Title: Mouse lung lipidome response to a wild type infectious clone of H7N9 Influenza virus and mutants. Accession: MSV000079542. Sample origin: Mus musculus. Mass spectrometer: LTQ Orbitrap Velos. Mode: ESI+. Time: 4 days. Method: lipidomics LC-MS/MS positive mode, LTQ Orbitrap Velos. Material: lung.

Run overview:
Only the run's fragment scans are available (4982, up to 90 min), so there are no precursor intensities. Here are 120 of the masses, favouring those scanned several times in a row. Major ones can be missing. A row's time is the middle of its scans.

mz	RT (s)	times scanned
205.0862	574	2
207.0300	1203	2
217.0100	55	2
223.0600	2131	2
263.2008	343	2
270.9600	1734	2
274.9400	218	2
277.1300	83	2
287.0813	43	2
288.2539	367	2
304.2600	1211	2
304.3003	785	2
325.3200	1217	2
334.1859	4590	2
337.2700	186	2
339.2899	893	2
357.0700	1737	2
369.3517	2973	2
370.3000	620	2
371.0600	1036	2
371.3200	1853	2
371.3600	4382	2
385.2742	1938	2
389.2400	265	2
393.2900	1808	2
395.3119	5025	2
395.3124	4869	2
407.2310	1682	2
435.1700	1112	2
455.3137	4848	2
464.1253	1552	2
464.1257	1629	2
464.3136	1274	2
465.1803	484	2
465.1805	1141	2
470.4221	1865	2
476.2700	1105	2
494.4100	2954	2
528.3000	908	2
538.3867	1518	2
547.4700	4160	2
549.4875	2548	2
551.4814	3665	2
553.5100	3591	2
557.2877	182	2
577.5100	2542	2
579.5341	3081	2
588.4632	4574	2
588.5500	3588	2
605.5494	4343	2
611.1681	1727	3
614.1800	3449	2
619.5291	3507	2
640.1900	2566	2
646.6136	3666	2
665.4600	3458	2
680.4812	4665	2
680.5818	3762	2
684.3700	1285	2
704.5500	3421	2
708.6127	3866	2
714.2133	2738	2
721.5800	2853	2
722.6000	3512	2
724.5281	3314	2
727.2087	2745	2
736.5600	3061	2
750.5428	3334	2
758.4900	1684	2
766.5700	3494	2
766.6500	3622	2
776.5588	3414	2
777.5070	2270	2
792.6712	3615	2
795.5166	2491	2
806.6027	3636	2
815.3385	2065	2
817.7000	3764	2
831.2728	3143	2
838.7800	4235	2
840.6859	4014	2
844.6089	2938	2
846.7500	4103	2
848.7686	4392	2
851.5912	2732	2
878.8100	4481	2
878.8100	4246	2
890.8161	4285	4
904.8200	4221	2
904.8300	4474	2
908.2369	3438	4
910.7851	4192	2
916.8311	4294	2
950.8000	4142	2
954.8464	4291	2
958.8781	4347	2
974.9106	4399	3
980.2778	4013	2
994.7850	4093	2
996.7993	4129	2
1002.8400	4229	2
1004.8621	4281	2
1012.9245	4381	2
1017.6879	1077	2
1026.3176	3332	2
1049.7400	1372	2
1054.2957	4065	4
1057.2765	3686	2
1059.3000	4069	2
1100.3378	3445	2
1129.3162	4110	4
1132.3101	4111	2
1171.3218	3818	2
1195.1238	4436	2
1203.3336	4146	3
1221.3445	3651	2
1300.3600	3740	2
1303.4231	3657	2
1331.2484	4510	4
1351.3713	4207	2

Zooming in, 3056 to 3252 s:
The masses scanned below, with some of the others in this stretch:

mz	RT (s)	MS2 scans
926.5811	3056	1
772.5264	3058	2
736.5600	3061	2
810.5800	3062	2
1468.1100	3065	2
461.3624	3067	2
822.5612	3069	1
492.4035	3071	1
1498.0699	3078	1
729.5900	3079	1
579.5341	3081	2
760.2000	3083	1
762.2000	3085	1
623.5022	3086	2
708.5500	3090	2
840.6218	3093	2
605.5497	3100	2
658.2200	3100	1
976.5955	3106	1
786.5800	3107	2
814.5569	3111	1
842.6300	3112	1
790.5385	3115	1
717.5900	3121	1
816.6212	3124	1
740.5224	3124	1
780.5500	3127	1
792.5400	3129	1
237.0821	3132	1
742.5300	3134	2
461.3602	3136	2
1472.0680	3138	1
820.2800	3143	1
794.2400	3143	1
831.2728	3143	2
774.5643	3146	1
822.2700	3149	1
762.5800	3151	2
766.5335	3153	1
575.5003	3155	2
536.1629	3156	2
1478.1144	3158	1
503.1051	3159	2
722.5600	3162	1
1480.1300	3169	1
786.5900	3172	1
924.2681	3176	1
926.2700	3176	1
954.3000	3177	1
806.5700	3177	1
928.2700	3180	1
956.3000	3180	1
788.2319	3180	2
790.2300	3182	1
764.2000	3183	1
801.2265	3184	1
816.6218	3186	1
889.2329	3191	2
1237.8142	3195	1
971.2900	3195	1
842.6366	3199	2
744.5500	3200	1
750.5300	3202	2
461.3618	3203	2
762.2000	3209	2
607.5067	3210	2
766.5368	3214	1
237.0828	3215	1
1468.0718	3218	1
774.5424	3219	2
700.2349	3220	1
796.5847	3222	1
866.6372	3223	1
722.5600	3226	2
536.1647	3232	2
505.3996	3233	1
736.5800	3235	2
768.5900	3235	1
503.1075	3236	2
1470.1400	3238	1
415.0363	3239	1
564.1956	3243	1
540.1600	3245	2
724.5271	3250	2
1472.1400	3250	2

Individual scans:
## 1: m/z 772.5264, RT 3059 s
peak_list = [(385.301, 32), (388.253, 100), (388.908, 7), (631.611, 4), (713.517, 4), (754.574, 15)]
Composition C45H75NO7P+; not identified further. Likely class: Glycerophospholipids. A better scan would help confirm this.

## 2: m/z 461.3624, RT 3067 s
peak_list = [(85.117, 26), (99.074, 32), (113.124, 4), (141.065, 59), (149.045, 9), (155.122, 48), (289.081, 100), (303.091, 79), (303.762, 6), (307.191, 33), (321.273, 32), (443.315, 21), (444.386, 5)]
Composition C29H49O4+; not identified further. A better scan would help confirm this. Some main peaks are unassigned, so the spectrum may be mixed.

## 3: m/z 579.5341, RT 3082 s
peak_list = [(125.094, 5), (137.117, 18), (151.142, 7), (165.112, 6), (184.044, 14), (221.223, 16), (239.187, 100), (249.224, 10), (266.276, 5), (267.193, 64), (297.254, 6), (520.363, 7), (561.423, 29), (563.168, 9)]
Composition C37H71O4+; not identified further. A better scan would help confirm this.

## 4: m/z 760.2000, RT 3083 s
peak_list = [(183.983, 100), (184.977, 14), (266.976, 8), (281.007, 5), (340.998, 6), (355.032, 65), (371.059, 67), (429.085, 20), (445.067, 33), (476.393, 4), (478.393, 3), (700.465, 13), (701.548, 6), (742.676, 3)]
Reads as siloxane background ion. A better scan would help confirm this.

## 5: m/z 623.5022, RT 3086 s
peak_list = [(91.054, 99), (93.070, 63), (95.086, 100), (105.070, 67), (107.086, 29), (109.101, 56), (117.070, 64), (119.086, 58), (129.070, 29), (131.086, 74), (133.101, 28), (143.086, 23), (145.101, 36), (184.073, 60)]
Formula only (level 4): ion C41H67O4+; adduct uncertain.
Peaks: 91.054 C7H7+ | 93.070 C7H9+ | 95.086 C7H11+ | 105.070 C8H9+ | 107.086 C8H11+ | 109.101 C8H13+ | 117.070 C9H9+ | 119.086 C9H11+ | 129.070 C10H9+ | 131.086 C10H11+ | 133.101 C10H13+ | 143.086 C11H11+ | 145.101 C11H13+

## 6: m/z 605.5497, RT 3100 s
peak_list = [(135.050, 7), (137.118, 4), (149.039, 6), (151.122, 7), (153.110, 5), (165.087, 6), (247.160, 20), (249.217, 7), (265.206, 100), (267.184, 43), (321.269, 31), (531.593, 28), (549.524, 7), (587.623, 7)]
Composition C39H73O4+; not identified further. A better scan would help confirm this.

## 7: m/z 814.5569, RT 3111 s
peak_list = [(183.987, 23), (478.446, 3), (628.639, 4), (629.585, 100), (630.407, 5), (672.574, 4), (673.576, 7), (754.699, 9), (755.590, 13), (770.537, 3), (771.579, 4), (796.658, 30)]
A weak lead: PS 36:0, C42H82NO10P, [M+Na]+.
Peaks: 629.585 C40H78NaO3+ loss of C2H4NO7P | 673.576 C41H78NaO5+ loss of CH4NO5P

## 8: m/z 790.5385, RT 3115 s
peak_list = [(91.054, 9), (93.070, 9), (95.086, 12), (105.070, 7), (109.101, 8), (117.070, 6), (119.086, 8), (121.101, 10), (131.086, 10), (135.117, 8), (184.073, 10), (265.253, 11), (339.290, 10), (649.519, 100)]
Composition C45H77NO8P+; not identified further. Likely class: Glycerophospholipids.
Peaks: 91.054 C7H7+ | 93.070 C7H9+ | 95.086 C7H11+ | 105.070 C8H9+ | 109.101 C8H13+ | 117.070 C9H9+ | 119.086 C9H11+ | 121.101 C9H13+ | 131.086 C10H11+ | 135.117 C10H15+ | 184.073 C5H15NO4P+ | 265.253 C18H33O+ | 339.290 C21H39O3+ | 649.519 C43H69O4+ loss of C2H8NO4P

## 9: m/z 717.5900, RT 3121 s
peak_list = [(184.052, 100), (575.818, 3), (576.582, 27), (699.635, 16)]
A weak lead: PE-Cer 38:1;O2, C40H81N2O6P, [M+H]+.

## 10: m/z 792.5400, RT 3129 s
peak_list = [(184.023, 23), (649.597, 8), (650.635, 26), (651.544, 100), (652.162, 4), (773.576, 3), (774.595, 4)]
Best ion formula, uncertain: C45H77NO8P+. The selected precursor is its M+2 isotope peak.

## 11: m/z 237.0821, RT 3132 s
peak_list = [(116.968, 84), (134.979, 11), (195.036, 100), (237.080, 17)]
Reads as inorganic or metal-containing ion.

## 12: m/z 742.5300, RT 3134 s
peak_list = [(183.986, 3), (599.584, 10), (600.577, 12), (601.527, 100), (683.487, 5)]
Best ion formula, uncertain: C41H75NO8P+. The selected precursor is its M+2 isotope peak.

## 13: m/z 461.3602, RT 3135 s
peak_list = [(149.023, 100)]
Ranked ion formulas (unconfirmed): C29H49O4+, score 0.20. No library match.

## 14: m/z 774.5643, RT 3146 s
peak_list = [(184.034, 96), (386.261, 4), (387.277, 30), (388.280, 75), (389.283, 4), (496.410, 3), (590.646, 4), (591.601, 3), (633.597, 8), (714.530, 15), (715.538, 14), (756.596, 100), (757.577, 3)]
Best ion formula, uncertain: C42H81NO9P+. A better scan would help confirm this.

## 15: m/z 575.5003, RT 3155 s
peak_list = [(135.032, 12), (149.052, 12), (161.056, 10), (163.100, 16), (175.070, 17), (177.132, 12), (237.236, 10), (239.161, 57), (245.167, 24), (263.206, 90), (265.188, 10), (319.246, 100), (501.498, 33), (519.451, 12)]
Composition C37H67O4+; not identified further. A better scan would help confirm this. Some main peaks are unassigned, so the spectrum may be mixed.

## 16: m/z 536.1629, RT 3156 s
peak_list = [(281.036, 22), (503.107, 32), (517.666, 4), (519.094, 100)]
Reads as siloxane background ion. A better scan would help confirm this.

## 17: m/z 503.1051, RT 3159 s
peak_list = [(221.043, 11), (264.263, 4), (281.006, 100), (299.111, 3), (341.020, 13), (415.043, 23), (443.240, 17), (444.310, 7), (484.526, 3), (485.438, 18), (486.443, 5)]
Reads as siloxane background ion. A better scan would help confirm this.

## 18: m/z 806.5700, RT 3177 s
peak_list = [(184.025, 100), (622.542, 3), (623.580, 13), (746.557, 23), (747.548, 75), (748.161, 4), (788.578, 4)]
Best ion formula, uncertain: C46H81NO8P+. A better scan would help confirm this.

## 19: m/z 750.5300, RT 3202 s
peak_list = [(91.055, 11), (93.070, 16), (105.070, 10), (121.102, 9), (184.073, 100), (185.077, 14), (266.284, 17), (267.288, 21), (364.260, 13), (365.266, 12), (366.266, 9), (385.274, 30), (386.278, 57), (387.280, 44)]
Fragments with one fitting formula: 121.102 C9H13+, 105.070 C8H9+, 93.070 C7H9+, 91.055 C7H7+. No confident formula. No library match.

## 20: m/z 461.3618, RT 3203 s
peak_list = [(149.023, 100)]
Best ion formula, uncertain: C29H49O4+. Likely class: Benzene and substituted derivatives.
Candidates for C29H48O4 [M+H]+, with the chance of each: 1-O-decyl 2-O-undecyl benzene-1,2-dicarboxylate, CCCCCCCCCCCOC(=O)c1ccccc1C(=O)OCCCCCCCCCC, p=13% | 1-O-decyl 2-O-(9-methyldecyl) benzene-1,2-dicarboxylate, CCCCCCCCCCOC(=O)c1ccccc1C(=O)OCCCCCCCCC(C)C, p=6% | 1-O-hexadecyl 2-O-(3-methylbutyl) benzene-1,2-dicarboxylate, CCCCCCCCCCCCCCCCOC(=O)c1ccccc1C(=O)OCCC(C)C, p=4% | CCCCCCCCCCCCCCOC(=O)c1ccccc1C(=O)OC(C)CCC(C)C, p=4% | 2-O-(8-methylnonyl) 1-O-undecyl benzene-1,2-dicarboxylate, CCCCCCCCCCCOC(=O)c1ccccc1C(=O)OCCCCCCCC(C)C, p=4% | other, p=69%
Peaks: 149.023 C8H5O3+

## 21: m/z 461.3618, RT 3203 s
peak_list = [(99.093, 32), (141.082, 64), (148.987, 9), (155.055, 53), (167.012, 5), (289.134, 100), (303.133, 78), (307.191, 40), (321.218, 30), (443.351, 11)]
Best ion formula, uncertain: C29H49O4+. A better scan would help confirm this. Some main peaks are unassigned, so the spectrum may be mixed.

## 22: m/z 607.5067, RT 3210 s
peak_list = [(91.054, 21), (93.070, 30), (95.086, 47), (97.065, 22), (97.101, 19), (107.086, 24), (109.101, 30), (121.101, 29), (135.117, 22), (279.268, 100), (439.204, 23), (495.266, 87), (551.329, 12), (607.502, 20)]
Fragments with one fitting formula: 135.117 C10H15+, 121.101 C9H13+, 109.101 C8H13+, 107.086 C8H11+, 97.101 C7H13+, 97.065 C6H9O+, 95.086 C7H11+, 93.070 C7H9+, 91.054 C7H7+. Possible markers: 91.054 (benzyl or tropylium). No confident formula. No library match.

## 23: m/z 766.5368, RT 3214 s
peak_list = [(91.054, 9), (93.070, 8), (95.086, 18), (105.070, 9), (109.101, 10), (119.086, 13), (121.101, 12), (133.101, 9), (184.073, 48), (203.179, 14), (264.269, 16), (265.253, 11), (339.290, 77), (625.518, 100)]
Composition C43H77NO8P+; not identified further. Likely class: Glycerophospholipids.
Peaks: 91.054 C7H7+ | 93.070 C7H9+ | 95.086 C7H11+ | 105.070 C8H9+ | 109.101 C8H13+ | 119.086 C9H11+ | 121.101 C9H13+ | 133.101 C10H13+ | 184.073 C5H15NO4P+ | 203.179 C15H23+ | 264.269 C18H34N+ | 265.253 C18H33O+ | 339.290 C21H39O3+

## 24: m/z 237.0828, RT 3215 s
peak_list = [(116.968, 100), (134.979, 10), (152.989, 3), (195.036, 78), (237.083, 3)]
Reads as inorganic or metal-containing ion.

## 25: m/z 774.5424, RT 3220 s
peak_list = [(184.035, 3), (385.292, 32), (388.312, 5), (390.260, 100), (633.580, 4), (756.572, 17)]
Composition C45H77NO7P+; not identified further. A better scan would help confirm this.

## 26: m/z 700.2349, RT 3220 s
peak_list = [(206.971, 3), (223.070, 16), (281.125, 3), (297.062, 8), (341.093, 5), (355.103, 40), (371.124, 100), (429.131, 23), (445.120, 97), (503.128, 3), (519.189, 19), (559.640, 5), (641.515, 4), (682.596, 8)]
Ranked ion formulas (unconfirmed): C33H38N3O14+, score 0.11. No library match.

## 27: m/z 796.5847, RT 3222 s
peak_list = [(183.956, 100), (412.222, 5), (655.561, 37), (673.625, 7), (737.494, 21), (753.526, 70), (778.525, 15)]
Best ion formula, uncertain: C45H83NO8P+. Likely class: Glycerophospholipids.

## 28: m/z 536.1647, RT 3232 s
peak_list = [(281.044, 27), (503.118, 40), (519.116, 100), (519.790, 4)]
Reads as siloxane background ion. A better scan would help confirm this.

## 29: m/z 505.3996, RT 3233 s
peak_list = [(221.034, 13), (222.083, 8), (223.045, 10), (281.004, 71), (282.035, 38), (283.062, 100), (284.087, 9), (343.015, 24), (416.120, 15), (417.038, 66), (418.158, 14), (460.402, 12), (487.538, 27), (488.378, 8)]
Reads as siloxane background ion. A better scan would help confirm this.

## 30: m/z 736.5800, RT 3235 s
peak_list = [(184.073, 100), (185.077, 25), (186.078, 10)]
A weak lead: PC O-32:0;O, C40H82NO8P, [M+H]+.
Peaks: 184.073 C5H15NO4P+

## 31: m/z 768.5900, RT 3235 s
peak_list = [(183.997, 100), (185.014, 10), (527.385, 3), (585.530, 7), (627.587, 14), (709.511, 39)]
Best ion formula, uncertain: C44H83NO7P+. Some main peaks are unassigned, so the spectrum may be mixed.

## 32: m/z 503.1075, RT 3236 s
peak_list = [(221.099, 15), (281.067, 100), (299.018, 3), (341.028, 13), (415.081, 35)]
Reads as siloxane background ion. A better scan would help confirm this.

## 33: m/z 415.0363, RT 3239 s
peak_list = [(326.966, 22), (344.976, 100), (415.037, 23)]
Reads as inorganic or metal-containing ion. A better scan would help confirm this.

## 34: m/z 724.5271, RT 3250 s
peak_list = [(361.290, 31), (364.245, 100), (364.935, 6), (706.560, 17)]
Best ion formula, uncertain: C41H75NO7P+.

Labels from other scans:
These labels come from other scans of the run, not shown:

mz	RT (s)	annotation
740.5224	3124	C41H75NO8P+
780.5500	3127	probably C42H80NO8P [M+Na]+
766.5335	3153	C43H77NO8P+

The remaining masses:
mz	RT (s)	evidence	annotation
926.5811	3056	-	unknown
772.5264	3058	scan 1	probably C45H75NO7P+
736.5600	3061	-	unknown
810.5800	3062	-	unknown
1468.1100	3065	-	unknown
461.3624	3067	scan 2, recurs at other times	probably C29H49O4+ (the spectrum may be mixed) (perhaps background, or a peak's tail)
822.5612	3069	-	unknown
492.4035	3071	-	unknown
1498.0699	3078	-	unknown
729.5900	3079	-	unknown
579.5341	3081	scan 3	probably C37H71O4+
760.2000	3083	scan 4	probably a siloxane background ion
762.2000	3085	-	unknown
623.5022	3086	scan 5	C41H67O4+
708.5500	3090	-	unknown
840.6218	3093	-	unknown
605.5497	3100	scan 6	probably C39H73O4+
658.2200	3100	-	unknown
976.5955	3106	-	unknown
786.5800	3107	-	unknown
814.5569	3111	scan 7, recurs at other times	tentatively PS 36:0, C42H82NO10P [M+Na]+ (perhaps background, or a peak's tail)
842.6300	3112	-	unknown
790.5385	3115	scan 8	C45H77NO8P+
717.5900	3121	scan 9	tentatively PE-Cer 38:1;O2, C40H81N2O6P [M+H]+
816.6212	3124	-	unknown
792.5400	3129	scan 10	perhaps an isotope peak of C45H77NO8P+
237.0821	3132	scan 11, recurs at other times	probably an inorganic or metal-containing ion (perhaps background, or a peak's tail)
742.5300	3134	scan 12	perhaps an isotope peak of C41H75NO8P+
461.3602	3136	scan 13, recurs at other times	unknown (perhaps background, or a peak's tail)
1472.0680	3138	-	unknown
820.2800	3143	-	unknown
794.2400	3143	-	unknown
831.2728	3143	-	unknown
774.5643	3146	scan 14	tentatively C42H81NO9P+
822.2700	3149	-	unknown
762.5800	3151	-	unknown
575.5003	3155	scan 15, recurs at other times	probably C37H67O4+ (the spectrum may be mixed) (perhaps background, or a peak's tail)
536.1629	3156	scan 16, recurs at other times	probably a siloxane background ion (perhaps background, or a peak's tail)
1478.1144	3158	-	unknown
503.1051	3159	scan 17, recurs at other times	probably a siloxane background ion (perhaps background, or a peak's tail)
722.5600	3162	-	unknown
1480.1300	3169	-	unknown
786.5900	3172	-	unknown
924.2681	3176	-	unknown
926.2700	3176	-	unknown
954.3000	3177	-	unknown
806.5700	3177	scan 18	tentatively C46H81NO8P+
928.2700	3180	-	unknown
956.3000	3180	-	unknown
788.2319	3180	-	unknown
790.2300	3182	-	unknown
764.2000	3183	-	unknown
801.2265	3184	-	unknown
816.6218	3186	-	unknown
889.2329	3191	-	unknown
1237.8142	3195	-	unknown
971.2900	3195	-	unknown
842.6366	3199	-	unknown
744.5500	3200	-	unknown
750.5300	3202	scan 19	unknown
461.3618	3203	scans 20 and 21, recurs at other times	tentatively C29H49O4+ (perhaps background, or a peak's tail)
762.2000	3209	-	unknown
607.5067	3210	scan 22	unknown
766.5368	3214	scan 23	C43H77NO8P+
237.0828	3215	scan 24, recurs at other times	probably an inorganic or metal-containing ion (perhaps background, or a peak's tail)
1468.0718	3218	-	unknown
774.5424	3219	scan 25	probably C45H77NO7P+
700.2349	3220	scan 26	unknown
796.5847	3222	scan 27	tentatively C45H83NO8P+
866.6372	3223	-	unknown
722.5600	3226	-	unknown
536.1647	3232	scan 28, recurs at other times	probably a siloxane background ion (perhaps background, or a peak's tail)
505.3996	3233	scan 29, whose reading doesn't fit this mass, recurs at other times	unknown (perhaps background, or a peak's tail)
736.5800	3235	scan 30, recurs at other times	tentatively PC O-32:0;O, C40H82NO8P [M+H]+ (perhaps background, or a peak's tail)
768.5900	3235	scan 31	tentatively C44H83NO7P+ (the spectrum may be mixed)
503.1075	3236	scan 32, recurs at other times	probably a siloxane background ion (perhaps background, or a peak's tail)
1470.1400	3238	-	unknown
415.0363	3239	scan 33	probably an inorganic or metal-containing ion
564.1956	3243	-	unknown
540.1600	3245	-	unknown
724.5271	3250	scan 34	tentatively C41H75NO7P+
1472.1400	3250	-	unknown